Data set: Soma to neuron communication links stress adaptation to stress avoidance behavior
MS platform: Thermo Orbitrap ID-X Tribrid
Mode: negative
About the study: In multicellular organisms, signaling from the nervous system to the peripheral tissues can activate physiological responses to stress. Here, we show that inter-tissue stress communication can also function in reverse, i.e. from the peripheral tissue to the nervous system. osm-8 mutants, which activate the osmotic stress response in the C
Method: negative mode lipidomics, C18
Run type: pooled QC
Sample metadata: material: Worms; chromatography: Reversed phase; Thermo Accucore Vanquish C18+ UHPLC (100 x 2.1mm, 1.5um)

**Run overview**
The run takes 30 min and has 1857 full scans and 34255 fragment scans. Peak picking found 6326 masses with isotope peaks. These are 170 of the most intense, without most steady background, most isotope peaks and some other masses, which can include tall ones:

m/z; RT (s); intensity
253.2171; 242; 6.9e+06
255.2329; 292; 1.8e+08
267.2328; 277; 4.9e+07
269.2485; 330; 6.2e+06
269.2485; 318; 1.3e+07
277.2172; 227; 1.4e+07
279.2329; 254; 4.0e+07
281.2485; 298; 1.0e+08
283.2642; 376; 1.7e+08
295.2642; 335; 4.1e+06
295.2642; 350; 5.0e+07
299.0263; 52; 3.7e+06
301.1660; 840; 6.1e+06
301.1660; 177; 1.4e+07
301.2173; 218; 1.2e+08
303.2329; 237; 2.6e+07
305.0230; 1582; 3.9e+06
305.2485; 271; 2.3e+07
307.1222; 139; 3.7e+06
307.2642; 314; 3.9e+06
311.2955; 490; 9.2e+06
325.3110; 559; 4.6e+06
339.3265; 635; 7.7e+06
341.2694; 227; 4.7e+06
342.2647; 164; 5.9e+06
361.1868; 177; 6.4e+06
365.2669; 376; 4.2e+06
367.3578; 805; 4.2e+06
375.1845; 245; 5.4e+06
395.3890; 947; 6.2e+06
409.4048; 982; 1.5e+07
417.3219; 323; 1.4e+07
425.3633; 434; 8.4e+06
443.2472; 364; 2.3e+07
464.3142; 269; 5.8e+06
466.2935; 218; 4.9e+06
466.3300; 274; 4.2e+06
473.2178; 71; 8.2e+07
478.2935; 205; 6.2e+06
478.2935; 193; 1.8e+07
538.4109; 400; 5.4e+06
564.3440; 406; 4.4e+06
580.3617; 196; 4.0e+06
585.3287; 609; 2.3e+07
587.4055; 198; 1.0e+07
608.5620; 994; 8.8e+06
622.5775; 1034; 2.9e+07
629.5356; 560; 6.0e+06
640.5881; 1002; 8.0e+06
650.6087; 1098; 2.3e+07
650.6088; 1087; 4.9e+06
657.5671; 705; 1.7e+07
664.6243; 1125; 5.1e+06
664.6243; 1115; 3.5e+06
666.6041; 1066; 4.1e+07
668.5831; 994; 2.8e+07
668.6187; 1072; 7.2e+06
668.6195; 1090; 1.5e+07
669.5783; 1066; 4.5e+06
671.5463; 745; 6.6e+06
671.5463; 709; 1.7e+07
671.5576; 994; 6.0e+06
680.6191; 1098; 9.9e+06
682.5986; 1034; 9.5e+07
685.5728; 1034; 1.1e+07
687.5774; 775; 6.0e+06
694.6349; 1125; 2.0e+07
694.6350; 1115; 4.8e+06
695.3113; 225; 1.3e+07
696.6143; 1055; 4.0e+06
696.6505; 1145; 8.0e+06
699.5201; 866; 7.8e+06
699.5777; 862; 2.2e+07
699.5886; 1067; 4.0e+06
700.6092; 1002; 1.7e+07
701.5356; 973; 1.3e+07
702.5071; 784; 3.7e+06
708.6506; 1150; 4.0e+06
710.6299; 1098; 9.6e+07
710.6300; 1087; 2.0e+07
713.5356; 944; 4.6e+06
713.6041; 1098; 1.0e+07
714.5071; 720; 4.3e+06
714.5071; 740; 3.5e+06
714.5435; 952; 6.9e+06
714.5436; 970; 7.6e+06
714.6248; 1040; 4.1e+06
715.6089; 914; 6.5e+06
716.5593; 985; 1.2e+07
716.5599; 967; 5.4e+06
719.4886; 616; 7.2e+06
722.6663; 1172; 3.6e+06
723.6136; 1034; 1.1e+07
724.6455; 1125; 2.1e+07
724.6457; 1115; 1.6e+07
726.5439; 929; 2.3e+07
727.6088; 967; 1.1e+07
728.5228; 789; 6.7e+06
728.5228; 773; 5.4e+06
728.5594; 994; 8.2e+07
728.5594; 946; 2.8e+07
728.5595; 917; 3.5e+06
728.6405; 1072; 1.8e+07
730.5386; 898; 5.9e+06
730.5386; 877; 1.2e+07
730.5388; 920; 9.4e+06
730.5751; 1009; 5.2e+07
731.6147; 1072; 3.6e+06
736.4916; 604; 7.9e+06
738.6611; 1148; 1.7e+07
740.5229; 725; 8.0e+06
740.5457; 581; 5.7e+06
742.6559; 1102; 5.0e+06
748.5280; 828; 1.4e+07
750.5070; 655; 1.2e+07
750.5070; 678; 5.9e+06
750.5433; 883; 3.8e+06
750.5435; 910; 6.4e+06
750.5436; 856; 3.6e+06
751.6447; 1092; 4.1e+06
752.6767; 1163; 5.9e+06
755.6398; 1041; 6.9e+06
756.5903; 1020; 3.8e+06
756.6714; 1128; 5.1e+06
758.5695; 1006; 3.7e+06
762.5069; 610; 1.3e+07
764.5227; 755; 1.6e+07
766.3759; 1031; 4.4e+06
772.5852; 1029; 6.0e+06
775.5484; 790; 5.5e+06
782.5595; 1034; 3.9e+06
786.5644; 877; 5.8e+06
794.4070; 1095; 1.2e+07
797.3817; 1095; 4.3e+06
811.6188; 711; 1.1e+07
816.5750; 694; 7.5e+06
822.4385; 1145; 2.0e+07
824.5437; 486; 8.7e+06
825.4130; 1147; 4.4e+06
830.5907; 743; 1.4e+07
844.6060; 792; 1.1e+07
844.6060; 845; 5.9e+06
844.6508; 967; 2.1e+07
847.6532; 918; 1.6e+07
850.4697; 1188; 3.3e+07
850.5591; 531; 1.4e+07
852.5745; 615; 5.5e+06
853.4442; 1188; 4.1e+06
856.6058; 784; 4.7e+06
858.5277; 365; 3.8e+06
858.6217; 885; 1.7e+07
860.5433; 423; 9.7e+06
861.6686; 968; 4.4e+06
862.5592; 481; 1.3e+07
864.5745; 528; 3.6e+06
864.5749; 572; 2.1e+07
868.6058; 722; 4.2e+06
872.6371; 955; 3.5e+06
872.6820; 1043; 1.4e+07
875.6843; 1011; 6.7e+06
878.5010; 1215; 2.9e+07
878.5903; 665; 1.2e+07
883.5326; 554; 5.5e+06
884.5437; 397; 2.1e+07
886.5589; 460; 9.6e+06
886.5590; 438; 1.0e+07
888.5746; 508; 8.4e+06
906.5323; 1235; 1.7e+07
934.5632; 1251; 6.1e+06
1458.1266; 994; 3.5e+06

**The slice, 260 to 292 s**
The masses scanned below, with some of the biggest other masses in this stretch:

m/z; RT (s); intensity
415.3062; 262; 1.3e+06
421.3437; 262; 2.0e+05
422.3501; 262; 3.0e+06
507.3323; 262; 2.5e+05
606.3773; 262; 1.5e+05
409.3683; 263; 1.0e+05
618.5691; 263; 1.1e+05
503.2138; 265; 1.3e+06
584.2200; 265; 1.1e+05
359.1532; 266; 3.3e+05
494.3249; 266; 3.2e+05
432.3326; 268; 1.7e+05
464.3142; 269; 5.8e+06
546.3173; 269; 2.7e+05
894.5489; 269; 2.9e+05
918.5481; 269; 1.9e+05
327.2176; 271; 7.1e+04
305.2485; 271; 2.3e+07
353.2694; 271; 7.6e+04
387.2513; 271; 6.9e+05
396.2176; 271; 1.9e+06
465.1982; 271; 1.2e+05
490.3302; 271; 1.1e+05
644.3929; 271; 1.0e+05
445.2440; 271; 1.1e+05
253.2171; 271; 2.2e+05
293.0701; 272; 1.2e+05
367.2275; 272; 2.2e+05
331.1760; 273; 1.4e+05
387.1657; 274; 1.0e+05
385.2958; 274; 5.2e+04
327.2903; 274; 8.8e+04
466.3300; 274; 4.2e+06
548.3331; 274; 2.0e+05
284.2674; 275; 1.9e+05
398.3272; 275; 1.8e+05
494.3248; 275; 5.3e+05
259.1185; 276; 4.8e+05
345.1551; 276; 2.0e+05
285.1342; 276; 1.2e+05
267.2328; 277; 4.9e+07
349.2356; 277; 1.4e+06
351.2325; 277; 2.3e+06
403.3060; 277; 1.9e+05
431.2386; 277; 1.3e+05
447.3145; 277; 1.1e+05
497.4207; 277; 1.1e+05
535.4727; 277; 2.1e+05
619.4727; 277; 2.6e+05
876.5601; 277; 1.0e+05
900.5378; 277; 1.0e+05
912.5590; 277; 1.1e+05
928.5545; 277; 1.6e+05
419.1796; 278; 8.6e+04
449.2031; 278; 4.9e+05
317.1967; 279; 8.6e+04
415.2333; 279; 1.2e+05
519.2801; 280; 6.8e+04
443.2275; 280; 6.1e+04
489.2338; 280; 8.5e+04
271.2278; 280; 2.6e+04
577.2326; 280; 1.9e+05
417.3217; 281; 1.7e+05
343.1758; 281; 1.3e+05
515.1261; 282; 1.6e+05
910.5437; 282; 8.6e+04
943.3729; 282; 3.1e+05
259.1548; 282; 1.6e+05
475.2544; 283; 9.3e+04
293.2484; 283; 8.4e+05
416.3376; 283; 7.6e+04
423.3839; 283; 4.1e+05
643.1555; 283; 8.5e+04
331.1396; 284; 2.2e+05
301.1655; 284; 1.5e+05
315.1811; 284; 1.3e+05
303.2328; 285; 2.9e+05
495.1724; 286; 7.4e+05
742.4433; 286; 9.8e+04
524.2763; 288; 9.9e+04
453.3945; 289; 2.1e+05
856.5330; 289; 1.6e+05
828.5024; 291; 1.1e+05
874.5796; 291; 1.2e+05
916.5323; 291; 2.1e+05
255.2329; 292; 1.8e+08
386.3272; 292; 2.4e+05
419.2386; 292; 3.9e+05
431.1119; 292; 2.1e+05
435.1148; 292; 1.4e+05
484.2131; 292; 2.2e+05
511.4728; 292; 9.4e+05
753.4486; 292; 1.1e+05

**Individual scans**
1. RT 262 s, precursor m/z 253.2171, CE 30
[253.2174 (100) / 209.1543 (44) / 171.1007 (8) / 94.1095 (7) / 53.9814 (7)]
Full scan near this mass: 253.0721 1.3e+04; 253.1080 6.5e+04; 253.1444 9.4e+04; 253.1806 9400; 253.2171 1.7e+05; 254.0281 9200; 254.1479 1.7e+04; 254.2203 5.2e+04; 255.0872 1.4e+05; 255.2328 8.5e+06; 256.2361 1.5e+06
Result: Likely formula C16H30O2 ([M-H]-, ion C16H29O2-). The spectrum may be mixed.
Peak assignments:
  253.2174 precursor
  209.1543 C13H21O2- loss of C3H8

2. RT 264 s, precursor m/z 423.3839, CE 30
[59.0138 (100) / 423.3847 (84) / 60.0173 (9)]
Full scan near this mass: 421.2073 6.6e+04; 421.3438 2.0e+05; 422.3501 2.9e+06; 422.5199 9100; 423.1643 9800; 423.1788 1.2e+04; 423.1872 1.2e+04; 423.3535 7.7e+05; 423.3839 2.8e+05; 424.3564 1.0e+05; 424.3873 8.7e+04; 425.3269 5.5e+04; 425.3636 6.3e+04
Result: Best ion formula, uncertain: C27H51O3-. The spectrum may be mixed.
Peak assignments:
  423.3847 precursor
  59.0138 C2H3O2-

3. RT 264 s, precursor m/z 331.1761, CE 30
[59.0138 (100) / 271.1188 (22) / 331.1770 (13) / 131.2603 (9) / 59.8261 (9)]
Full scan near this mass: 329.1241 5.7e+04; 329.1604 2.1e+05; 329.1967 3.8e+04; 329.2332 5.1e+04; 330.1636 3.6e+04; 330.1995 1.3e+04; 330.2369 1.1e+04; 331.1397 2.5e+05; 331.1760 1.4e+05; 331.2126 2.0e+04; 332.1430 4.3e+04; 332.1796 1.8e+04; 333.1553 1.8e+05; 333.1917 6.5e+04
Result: Ion formula C16H27O7-; adduct and structure open. A better scan would help confirm this. The spectrum may be mixed.
Peak assignments:
  331.1770 precursor
  271.1188 C13H19O6- loss of C3H8O
  59.0138 C2H3O2-

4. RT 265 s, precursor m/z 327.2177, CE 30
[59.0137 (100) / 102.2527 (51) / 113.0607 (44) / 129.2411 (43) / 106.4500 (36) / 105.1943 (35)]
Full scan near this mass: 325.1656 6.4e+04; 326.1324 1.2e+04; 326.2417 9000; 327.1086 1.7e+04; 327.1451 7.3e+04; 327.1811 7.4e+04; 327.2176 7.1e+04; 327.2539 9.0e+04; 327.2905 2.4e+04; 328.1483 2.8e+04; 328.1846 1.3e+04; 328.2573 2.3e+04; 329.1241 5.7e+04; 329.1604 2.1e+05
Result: Best ion formula, uncertain: C18H31O5-. The spectrum may be mixed.

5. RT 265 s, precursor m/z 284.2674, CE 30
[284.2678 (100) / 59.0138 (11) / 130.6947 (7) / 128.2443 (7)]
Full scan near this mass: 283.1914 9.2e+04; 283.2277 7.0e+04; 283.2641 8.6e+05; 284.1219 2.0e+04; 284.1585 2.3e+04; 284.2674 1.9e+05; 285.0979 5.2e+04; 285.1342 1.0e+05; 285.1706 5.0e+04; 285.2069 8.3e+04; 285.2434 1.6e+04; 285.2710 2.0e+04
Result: Ion formula C18H35O2-; adduct and structure open. What was isolated is the M+1 isotope of that ion.

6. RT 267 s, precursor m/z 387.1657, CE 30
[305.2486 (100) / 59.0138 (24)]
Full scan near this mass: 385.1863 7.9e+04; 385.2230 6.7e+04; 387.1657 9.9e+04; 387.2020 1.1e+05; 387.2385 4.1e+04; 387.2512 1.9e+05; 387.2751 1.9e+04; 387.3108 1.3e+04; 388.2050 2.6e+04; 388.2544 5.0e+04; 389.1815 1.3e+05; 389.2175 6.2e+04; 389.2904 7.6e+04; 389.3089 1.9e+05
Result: Best ion formula, uncertain: C18H27O9-. A better scan would help confirm this. Some main peaks are unassigned, so the spectrum may be mixed. The spectrum may be mixed.

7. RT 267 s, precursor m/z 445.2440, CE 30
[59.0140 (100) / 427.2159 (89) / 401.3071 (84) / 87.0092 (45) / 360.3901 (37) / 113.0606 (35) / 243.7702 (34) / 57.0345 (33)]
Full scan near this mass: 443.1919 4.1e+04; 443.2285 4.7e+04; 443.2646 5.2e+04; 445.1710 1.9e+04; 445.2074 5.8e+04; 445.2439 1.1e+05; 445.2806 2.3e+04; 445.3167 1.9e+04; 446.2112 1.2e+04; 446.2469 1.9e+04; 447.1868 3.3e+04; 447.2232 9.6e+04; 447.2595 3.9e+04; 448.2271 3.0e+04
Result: Best ion formula, uncertain: C22H37O9-. A better scan would help confirm this. Some main peaks are unassigned, so the spectrum may be mixed. The spectrum may be mixed.

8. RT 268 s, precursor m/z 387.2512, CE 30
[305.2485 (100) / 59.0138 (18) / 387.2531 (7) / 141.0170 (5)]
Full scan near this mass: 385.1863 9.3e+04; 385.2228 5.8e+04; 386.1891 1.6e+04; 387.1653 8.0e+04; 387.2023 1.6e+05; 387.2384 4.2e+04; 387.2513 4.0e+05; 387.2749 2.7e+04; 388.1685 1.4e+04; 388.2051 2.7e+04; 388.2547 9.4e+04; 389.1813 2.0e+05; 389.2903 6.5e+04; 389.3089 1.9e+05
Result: Best ion formula, uncertain: C24H35O4-.
Peak assignments:
  387.2531 precursor
  305.2485 C20H33O2- loss of C4H2O2
  59.0138 C2H3O2-

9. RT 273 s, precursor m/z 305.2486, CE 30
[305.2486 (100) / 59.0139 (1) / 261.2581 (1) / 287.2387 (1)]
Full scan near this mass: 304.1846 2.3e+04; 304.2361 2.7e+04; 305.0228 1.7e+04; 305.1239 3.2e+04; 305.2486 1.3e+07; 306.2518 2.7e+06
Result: Likely formula C20H34O2 ([M-H]-, ion C20H33O2-). Class: Fatty Acyls.
Peak assignments:
  305.2486 precursor
  287.2387 C20H31O- loss of H2O
  261.2581 C19H33- loss of CO2
  59.0139 C2H3O2-

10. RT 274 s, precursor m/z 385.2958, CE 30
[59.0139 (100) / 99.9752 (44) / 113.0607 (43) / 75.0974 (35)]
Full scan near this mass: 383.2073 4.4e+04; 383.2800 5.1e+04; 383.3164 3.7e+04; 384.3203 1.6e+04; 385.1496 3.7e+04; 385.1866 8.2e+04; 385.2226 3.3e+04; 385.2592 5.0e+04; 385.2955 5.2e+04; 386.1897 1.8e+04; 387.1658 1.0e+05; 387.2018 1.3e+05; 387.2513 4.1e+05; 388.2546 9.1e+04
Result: Best ion formula, uncertain: C22H41O5-. This ion alone may not settle the call. The spectrum may be mixed.
Peak assignments:
  113.0607 C6H9O2-
  59.0139 C2H3O2-

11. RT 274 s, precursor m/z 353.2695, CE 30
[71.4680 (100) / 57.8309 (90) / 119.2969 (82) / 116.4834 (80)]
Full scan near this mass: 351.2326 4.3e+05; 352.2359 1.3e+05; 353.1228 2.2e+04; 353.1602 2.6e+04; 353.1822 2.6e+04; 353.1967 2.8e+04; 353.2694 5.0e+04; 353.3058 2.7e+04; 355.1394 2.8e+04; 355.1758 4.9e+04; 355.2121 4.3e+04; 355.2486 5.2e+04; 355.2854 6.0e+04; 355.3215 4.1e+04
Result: Best ion formula, uncertain: C21H37O4-. This ion alone may not settle the call. The spectrum may be mixed.

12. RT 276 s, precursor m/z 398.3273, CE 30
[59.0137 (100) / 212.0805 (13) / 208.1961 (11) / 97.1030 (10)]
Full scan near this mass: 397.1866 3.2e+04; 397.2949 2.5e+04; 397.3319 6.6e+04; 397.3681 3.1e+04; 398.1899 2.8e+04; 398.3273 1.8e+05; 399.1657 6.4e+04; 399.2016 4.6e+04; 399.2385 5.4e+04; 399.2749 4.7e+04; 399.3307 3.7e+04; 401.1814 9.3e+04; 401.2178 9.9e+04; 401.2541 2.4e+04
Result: Ion formula C23H44NO4-; adduct and structure open.
Peak assignments:
  97.1030 C7H13-
  59.0137 C2H3O2-

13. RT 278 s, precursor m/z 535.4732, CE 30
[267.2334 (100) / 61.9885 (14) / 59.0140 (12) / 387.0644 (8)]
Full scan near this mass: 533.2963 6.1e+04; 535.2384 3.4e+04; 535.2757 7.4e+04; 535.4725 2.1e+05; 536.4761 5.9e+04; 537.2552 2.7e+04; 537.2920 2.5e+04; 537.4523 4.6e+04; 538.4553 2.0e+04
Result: Ion formula C34H63O4-; adduct and structure open. Class: Fatty Acyls.
Peak assignments:
  267.2334 C17H31O2-
  59.0140 C2H3O2-

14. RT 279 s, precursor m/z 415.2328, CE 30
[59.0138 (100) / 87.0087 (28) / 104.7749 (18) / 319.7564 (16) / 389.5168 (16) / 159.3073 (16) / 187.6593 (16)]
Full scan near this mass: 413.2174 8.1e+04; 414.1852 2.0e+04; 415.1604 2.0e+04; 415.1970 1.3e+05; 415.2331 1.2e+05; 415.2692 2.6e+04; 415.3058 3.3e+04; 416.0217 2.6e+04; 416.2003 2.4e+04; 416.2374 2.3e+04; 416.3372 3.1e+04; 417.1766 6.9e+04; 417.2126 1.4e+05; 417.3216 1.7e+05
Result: Best ion formula, uncertain: C21H35O8-. The spectrum may be mixed.
Peak assignments:
  87.0087 C3H3O3-
  59.0138 C2H3O2-

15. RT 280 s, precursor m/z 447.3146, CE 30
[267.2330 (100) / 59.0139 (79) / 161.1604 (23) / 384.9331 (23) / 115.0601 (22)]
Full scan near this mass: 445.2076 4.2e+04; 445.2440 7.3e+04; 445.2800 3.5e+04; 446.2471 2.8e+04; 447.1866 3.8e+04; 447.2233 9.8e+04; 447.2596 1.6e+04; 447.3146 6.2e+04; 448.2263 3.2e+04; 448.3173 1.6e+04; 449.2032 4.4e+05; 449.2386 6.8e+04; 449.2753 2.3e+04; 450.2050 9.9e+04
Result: Candidate ion formulas, none certain: C24H47O5S-, score 0.15. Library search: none. The spectrum may be mixed.

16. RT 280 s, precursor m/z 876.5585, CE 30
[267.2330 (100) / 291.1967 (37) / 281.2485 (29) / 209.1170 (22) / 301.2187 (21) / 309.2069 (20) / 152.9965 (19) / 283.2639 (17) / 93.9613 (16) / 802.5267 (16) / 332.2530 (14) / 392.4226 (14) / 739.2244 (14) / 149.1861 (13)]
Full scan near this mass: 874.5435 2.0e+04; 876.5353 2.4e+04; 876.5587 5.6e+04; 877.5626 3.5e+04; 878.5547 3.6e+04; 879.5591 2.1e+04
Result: Likely formula C44H82NO11P ([M+HCOO]-, ion C45H83NO13P-). Class: Glycerophospholipids.
Peak assignments:
  309.2069 C18H29O4-
  291.1967 C18H27O3-
  283.2639 C18H35O2-
  281.2485 C18H33O2-
  267.2330 C17H31O2-
  152.9965 C3H6O5P-

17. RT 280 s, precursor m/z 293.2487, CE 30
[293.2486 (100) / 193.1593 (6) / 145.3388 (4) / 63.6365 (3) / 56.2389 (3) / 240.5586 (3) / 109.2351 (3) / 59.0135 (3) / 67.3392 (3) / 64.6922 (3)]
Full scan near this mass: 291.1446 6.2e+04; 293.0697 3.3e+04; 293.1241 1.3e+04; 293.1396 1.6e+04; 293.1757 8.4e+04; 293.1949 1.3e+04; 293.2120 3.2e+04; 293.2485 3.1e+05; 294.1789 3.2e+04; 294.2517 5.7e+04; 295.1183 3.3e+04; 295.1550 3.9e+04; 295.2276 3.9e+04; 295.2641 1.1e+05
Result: Best ion formula, uncertain: C19H33O2-.

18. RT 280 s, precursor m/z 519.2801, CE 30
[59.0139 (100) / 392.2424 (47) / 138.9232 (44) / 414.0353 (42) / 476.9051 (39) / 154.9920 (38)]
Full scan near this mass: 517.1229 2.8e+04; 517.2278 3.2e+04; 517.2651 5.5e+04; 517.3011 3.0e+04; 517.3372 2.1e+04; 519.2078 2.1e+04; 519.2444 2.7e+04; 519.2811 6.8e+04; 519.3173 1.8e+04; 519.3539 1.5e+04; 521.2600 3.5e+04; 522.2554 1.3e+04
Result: Best ion formula, uncertain: C25H43O11-. This ion alone may not settle the call. Some main peaks are unassigned, so the spectrum may be mixed. The spectrum may be mixed.

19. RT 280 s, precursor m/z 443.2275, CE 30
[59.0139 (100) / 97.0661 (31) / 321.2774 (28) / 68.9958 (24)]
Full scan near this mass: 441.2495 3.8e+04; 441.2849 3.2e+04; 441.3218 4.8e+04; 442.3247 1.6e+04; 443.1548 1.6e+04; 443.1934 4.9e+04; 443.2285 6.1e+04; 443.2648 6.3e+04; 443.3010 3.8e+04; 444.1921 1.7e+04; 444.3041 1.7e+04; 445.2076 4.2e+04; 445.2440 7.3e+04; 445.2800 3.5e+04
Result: Best ion formula, uncertain: C22H35O9-. This ion alone may not settle the call. The spectrum may be mixed.
Peak assignments:
  97.0661 C6H9O-
  59.0139 C2H3O2-

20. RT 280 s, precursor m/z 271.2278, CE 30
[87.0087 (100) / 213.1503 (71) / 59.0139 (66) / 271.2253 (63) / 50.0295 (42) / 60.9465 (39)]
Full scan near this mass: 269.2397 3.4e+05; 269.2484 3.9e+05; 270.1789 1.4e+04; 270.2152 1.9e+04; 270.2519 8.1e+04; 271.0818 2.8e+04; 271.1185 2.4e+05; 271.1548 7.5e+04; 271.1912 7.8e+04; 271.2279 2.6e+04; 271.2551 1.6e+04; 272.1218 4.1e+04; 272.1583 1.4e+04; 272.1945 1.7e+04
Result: Best ion formula, uncertain: C16H31O3-. The spectrum may be mixed.
Peak assignments:
  271.2253 precursor
  213.1503 C12H21O3- loss of C4H10
  87.0087 C3H3O3-
  59.0139 C2H3O2-

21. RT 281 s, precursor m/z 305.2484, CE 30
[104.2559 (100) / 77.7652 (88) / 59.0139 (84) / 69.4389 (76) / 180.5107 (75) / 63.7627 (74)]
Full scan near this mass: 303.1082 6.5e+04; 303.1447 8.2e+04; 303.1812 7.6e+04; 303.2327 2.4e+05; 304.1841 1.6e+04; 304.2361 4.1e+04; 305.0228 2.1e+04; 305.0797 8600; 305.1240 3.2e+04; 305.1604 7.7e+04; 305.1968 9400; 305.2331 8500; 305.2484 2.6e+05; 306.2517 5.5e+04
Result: Ion formula C20H33O2-; adduct and structure open. A better scan would help confirm this. Some main peaks are unassigned, so the spectrum may be mixed.

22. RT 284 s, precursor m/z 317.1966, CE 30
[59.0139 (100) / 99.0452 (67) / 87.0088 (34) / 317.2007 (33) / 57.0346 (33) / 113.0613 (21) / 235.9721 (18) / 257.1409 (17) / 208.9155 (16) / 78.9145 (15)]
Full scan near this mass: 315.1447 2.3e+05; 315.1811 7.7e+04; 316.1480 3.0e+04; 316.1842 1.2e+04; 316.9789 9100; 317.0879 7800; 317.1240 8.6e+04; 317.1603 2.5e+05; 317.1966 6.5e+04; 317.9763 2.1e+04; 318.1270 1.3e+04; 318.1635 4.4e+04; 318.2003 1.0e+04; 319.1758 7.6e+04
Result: Ion formula C16H29O6-; adduct and structure open.
Peak assignments:
  317.2007 precursor
  113.0613 C6H9O2-
  99.0452 C5H7O2-
  87.0088 C3H3O3-
  59.0139 C2H3O2-
  57.0346 C3H5O-

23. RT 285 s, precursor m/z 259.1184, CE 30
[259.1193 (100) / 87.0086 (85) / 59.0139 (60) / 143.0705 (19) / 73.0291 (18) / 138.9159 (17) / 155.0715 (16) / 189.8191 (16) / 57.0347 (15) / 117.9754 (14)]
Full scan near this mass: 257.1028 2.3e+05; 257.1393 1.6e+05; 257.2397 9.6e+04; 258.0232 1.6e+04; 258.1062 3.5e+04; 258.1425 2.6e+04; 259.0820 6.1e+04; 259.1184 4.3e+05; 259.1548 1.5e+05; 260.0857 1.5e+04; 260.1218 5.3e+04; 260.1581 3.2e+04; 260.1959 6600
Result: Ion formula C12H19O6-; adduct and structure open.
Peak assignments:
  259.1193 precursor
  155.0715 C8H11O3-
  143.0705 C7H11O3-
  87.0086 C3H3O3-
  73.0291 C3H5O2-
  59.0139 C2H3O2-
  57.0347 C3H5O-

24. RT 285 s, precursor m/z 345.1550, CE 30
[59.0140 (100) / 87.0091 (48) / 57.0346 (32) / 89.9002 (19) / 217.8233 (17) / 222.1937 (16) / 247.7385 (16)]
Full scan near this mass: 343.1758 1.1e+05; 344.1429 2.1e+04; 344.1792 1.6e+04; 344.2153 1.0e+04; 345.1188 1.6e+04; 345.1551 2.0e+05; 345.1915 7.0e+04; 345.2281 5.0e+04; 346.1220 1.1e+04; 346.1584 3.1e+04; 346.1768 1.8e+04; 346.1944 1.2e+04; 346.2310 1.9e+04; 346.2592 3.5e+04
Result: Ion formula C16H25O8-; adduct and structure open.
Peak assignments:
  87.0091 C3H3O3-
  59.0140 C2H3O2-
  57.0346 C3H5O-

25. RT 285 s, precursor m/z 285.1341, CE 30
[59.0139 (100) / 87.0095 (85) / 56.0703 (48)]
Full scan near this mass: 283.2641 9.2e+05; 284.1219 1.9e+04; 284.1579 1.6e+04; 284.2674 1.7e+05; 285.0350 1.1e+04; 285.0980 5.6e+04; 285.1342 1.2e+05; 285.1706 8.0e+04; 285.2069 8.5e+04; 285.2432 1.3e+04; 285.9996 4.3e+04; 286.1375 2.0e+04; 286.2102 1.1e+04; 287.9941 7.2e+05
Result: Ion formula C14H21O6-; adduct and structure open.
Peak assignments:
  87.0095 C3H3O3-
  59.0139 C2H3O2-

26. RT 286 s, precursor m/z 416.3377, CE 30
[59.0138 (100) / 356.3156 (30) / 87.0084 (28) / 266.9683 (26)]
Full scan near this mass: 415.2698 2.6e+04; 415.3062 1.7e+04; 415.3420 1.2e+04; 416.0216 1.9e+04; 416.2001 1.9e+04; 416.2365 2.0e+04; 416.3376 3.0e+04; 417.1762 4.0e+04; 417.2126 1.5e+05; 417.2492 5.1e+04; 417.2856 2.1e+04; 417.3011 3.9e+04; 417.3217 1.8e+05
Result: Ion formula C23H46NO5-; adduct and structure open.
Peak assignments:
  87.0084 C3H3O3-
  59.0138 C2H3O2-

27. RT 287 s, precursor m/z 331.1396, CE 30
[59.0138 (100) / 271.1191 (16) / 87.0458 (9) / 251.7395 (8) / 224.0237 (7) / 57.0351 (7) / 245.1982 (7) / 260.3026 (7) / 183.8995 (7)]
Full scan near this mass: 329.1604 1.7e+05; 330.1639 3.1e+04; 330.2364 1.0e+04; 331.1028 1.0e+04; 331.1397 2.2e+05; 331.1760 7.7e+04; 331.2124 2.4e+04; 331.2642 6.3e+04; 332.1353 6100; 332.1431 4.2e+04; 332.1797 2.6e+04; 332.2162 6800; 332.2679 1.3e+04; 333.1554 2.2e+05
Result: Ion formula C15H23O8-; adduct and structure open.
Peak assignments:
  271.1191 C13H19O6- loss of C2H4O2
  87.0458 C4H7O2-
  59.0138 C2H3O2-
  57.0351 C3H5O-

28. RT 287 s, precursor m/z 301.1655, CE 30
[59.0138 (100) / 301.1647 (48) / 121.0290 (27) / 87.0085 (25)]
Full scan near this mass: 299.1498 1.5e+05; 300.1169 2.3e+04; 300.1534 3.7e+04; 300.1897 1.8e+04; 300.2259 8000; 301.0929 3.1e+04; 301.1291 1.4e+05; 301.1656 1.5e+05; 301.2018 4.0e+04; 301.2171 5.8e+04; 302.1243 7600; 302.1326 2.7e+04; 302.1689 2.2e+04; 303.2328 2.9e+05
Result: Ion formula C15H25O6-; adduct and structure open.
Peak assignments:
  301.1647 precursor
  121.0290 C7H5O2-
  87.0085 C3H3O3-
  59.0138 C2H3O2-

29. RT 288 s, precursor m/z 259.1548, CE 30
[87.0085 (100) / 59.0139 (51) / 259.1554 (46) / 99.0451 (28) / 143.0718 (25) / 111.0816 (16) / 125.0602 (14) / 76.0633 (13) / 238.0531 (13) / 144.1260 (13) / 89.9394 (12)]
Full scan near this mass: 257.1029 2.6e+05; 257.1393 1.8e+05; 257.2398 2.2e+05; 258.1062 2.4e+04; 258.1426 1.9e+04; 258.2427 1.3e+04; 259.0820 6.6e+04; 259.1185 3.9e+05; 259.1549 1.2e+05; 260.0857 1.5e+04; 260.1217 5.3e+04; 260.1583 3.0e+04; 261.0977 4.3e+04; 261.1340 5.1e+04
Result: Ion formula C13H23O5-; adduct and structure open.
Peak assignments:
  259.1554 precursor
  143.0718 C7H11O3-
  125.0602 C7H9O2-
  111.0816 C7H11O-
  99.0451 C5H7O2-
  87.0085 C3H3O3-
  59.0139 C2H3O2-

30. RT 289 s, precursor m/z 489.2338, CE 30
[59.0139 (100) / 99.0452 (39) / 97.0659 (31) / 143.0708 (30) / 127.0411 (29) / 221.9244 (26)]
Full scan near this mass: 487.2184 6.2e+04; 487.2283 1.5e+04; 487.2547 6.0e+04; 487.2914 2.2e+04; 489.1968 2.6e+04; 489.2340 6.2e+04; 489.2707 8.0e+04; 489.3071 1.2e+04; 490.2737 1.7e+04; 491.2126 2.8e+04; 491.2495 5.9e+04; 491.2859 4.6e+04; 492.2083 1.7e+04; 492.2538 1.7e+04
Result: Ion formula C23H37O11-; adduct and structure open. This ion alone may not settle the call.
Peak assignments:
  143.0708 C7H11O3-
  99.0452 C5H7O2-
  97.0659 C6H9O-
  59.0139 C2H3O2-

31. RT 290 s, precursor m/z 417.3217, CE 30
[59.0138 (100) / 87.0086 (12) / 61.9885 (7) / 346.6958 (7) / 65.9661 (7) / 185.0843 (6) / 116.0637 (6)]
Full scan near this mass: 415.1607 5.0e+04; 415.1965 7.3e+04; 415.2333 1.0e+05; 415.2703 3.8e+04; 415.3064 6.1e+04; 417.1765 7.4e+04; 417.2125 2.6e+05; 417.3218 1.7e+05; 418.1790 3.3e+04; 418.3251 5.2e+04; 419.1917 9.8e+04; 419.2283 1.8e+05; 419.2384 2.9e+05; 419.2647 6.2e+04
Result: Ion formula C23H45O6-; adduct and structure open.
Peak assignments:
  87.0086 C3H3O3-
  59.0138 C2H3O2-

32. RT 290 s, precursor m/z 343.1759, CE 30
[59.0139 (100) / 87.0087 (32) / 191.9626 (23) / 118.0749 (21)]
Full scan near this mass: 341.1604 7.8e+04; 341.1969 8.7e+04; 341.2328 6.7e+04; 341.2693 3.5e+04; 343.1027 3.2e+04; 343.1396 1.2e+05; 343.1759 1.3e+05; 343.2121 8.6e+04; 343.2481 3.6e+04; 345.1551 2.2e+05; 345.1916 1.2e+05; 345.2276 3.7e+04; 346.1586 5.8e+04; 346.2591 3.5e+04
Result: Ion formula C17H27O7-; adduct and structure open.
Peak assignments:
  87.0087 C3H3O3-
  59.0139 C2H3O2-

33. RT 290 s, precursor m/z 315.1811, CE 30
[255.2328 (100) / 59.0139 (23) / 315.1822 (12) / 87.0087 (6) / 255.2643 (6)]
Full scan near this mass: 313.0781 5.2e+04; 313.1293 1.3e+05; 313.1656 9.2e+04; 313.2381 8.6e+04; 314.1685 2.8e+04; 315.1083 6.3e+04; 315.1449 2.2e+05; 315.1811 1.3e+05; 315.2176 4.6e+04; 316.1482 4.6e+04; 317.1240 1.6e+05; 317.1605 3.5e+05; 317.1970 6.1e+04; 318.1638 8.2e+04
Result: Best ion formula, uncertain: C16H27O6-. This ion alone may not settle the call. Some main peaks are unassigned, so the spectrum may be mixed. The spectrum may be mixed.

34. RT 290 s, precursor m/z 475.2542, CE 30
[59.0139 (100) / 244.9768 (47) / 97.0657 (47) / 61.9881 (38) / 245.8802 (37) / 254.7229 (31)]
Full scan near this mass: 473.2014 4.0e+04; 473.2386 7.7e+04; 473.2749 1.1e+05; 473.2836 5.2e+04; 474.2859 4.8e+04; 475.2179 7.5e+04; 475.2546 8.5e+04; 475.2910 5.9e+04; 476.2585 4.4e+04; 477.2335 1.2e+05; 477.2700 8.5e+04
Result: Ion formula C23H39O10-; adduct and structure open. A better scan would help confirm this. The spectrum may be mixed.

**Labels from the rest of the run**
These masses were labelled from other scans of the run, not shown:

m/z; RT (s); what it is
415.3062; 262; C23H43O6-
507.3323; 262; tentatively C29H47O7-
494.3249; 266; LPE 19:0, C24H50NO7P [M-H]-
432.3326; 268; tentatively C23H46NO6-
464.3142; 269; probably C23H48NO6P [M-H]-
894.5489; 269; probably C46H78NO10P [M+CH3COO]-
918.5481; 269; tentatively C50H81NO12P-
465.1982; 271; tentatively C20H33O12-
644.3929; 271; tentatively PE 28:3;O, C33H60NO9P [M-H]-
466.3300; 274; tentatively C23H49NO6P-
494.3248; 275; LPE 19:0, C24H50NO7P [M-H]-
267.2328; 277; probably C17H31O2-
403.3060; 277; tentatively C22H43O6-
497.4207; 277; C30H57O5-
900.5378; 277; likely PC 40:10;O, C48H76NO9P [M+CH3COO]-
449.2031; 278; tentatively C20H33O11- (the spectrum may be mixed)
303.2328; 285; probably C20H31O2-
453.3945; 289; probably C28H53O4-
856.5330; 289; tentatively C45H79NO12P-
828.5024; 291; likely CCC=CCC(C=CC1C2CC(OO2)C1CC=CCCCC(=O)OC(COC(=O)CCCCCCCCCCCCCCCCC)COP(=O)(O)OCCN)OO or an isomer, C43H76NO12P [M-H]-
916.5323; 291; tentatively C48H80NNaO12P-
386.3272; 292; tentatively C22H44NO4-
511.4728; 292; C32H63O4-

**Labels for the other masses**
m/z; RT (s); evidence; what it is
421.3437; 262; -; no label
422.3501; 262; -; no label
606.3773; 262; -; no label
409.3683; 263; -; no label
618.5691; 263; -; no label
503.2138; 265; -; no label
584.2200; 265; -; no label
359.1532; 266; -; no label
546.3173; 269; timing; probably [M-H+CH3COONa]- of the molecule that gives 464.3142 (C23H48NO6P)
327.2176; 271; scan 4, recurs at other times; tentatively C18H31O5- (the spectrum may be mixed) (perhaps background, or a peak's tail)
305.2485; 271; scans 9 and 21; probably C20H34O2 [M-H]-
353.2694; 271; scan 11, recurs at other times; tentatively C21H37O4- (the spectrum may be mixed) (perhaps background, or a peak's tail)
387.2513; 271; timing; probably [M-H+CH3COONa]- of the molecule that gives 305.2485 (C20H34O2)
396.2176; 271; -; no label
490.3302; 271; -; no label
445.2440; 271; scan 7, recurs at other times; tentatively C22H37O9- (the spectrum may be mixed) (perhaps background, or a peak's tail)
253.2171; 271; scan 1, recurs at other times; probably C16H30O2 [M-H]- (the spectrum may be mixed) (perhaps background, or a peak's tail)
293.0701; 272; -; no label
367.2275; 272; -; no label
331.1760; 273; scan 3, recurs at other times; probably C16H27O7- (the spectrum may be mixed) (perhaps background, or a peak's tail)
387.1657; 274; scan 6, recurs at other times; tentatively C18H27O9- (the spectrum may be mixed) (perhaps background, or a peak's tail)
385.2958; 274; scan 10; tentatively C22H41O5- (the spectrum may be mixed)
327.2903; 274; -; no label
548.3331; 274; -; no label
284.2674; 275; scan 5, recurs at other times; perhaps an isotope peak of C18H35O2- (perhaps background, or a peak's tail)
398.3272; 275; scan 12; C23H44NO4-
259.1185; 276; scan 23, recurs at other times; C12H19O6- (perhaps background, or a peak's tail)
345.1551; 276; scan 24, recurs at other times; C16H25O8- (perhaps background, or a peak's tail)
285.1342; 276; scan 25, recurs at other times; C14H21O6- (perhaps background, or a peak's tail)
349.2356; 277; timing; probably [M-H+CH3COONa]- of the molecule that gives 267.2328 (C17H32O2)
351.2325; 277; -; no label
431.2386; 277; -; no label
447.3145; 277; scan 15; no label
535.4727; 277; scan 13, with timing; probably [2M-H]- of the molecule that gives 267.2328 (C17H32O2)
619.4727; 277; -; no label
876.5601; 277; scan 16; probably C44H82NO11P [M+HCOO]-
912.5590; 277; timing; probably [M-H+CH3COONa]- of the molecule that gives 876.5601 (C44H82NO11P)
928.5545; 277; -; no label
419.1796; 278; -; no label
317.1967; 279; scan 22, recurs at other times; C16H29O6- (perhaps background, or a peak's tail)
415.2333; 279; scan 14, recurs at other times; tentatively C21H35O8- (the spectrum may be mixed) (perhaps background, or a peak's tail)
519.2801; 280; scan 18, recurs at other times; tentatively C25H43O11- (the spectrum may be mixed) (perhaps background, or a peak's tail)
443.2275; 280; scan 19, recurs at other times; tentatively C22H35O9- (the spectrum may be mixed) (perhaps background, or a peak's tail)
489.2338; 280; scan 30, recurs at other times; probably C23H37O11- (perhaps background, or a peak's tail)
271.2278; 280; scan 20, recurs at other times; tentatively C16H31O3- (the spectrum may be mixed) (perhaps background, or a peak's tail)
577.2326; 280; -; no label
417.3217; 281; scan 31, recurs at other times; C23H45O6- (perhaps background, or a peak's tail)
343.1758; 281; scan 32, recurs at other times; C17H27O7- (perhaps background, or a peak's tail)
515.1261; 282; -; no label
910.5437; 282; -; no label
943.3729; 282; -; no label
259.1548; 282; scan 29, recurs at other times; C13H23O5- (perhaps background, or a peak's tail)
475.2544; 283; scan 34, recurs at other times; probably C23H39O10- (the spectrum may be mixed) (perhaps background, or a peak's tail)
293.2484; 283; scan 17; tentatively C19H33O2-
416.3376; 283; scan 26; C23H46NO5-
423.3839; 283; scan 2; tentatively C27H51O3- (the spectrum may be mixed)
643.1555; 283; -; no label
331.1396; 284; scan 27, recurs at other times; C15H23O8- (perhaps background, or a peak's tail)
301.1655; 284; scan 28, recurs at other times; C15H25O6- (perhaps background, or a peak's tail)
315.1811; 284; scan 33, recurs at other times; tentatively C16H27O6- (the spectrum may be mixed) (perhaps background, or a peak's tail)
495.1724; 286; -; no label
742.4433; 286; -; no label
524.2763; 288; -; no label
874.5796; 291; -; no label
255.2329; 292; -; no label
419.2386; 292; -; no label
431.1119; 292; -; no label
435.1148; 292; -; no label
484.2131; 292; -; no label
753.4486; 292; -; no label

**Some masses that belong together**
- At 269 s, 2 masses probably come from one molecule, C23H48NO6P: 464.3142 [M-H]- and 546.3173 [M-H+CH3COONa]-.
- At 271 s, 2 masses probably come from one molecule, C20H34O2: 305.2485 [M-H]- and 387.2513 [M-H+CH3COONa]-.
- At 277 s, 2 masses probably come from one molecule, C44H82NO11P: 876.5601 [M+HCOO]- and 912.5590 [M-H+CH3COONa]-.
- At 277 s, 3 masses probably come from one molecule, C17H32O2: 267.2328 [M-H]-, 349.2356 [M-H+CH3COONa]- and 535.4727 [2M-H]-.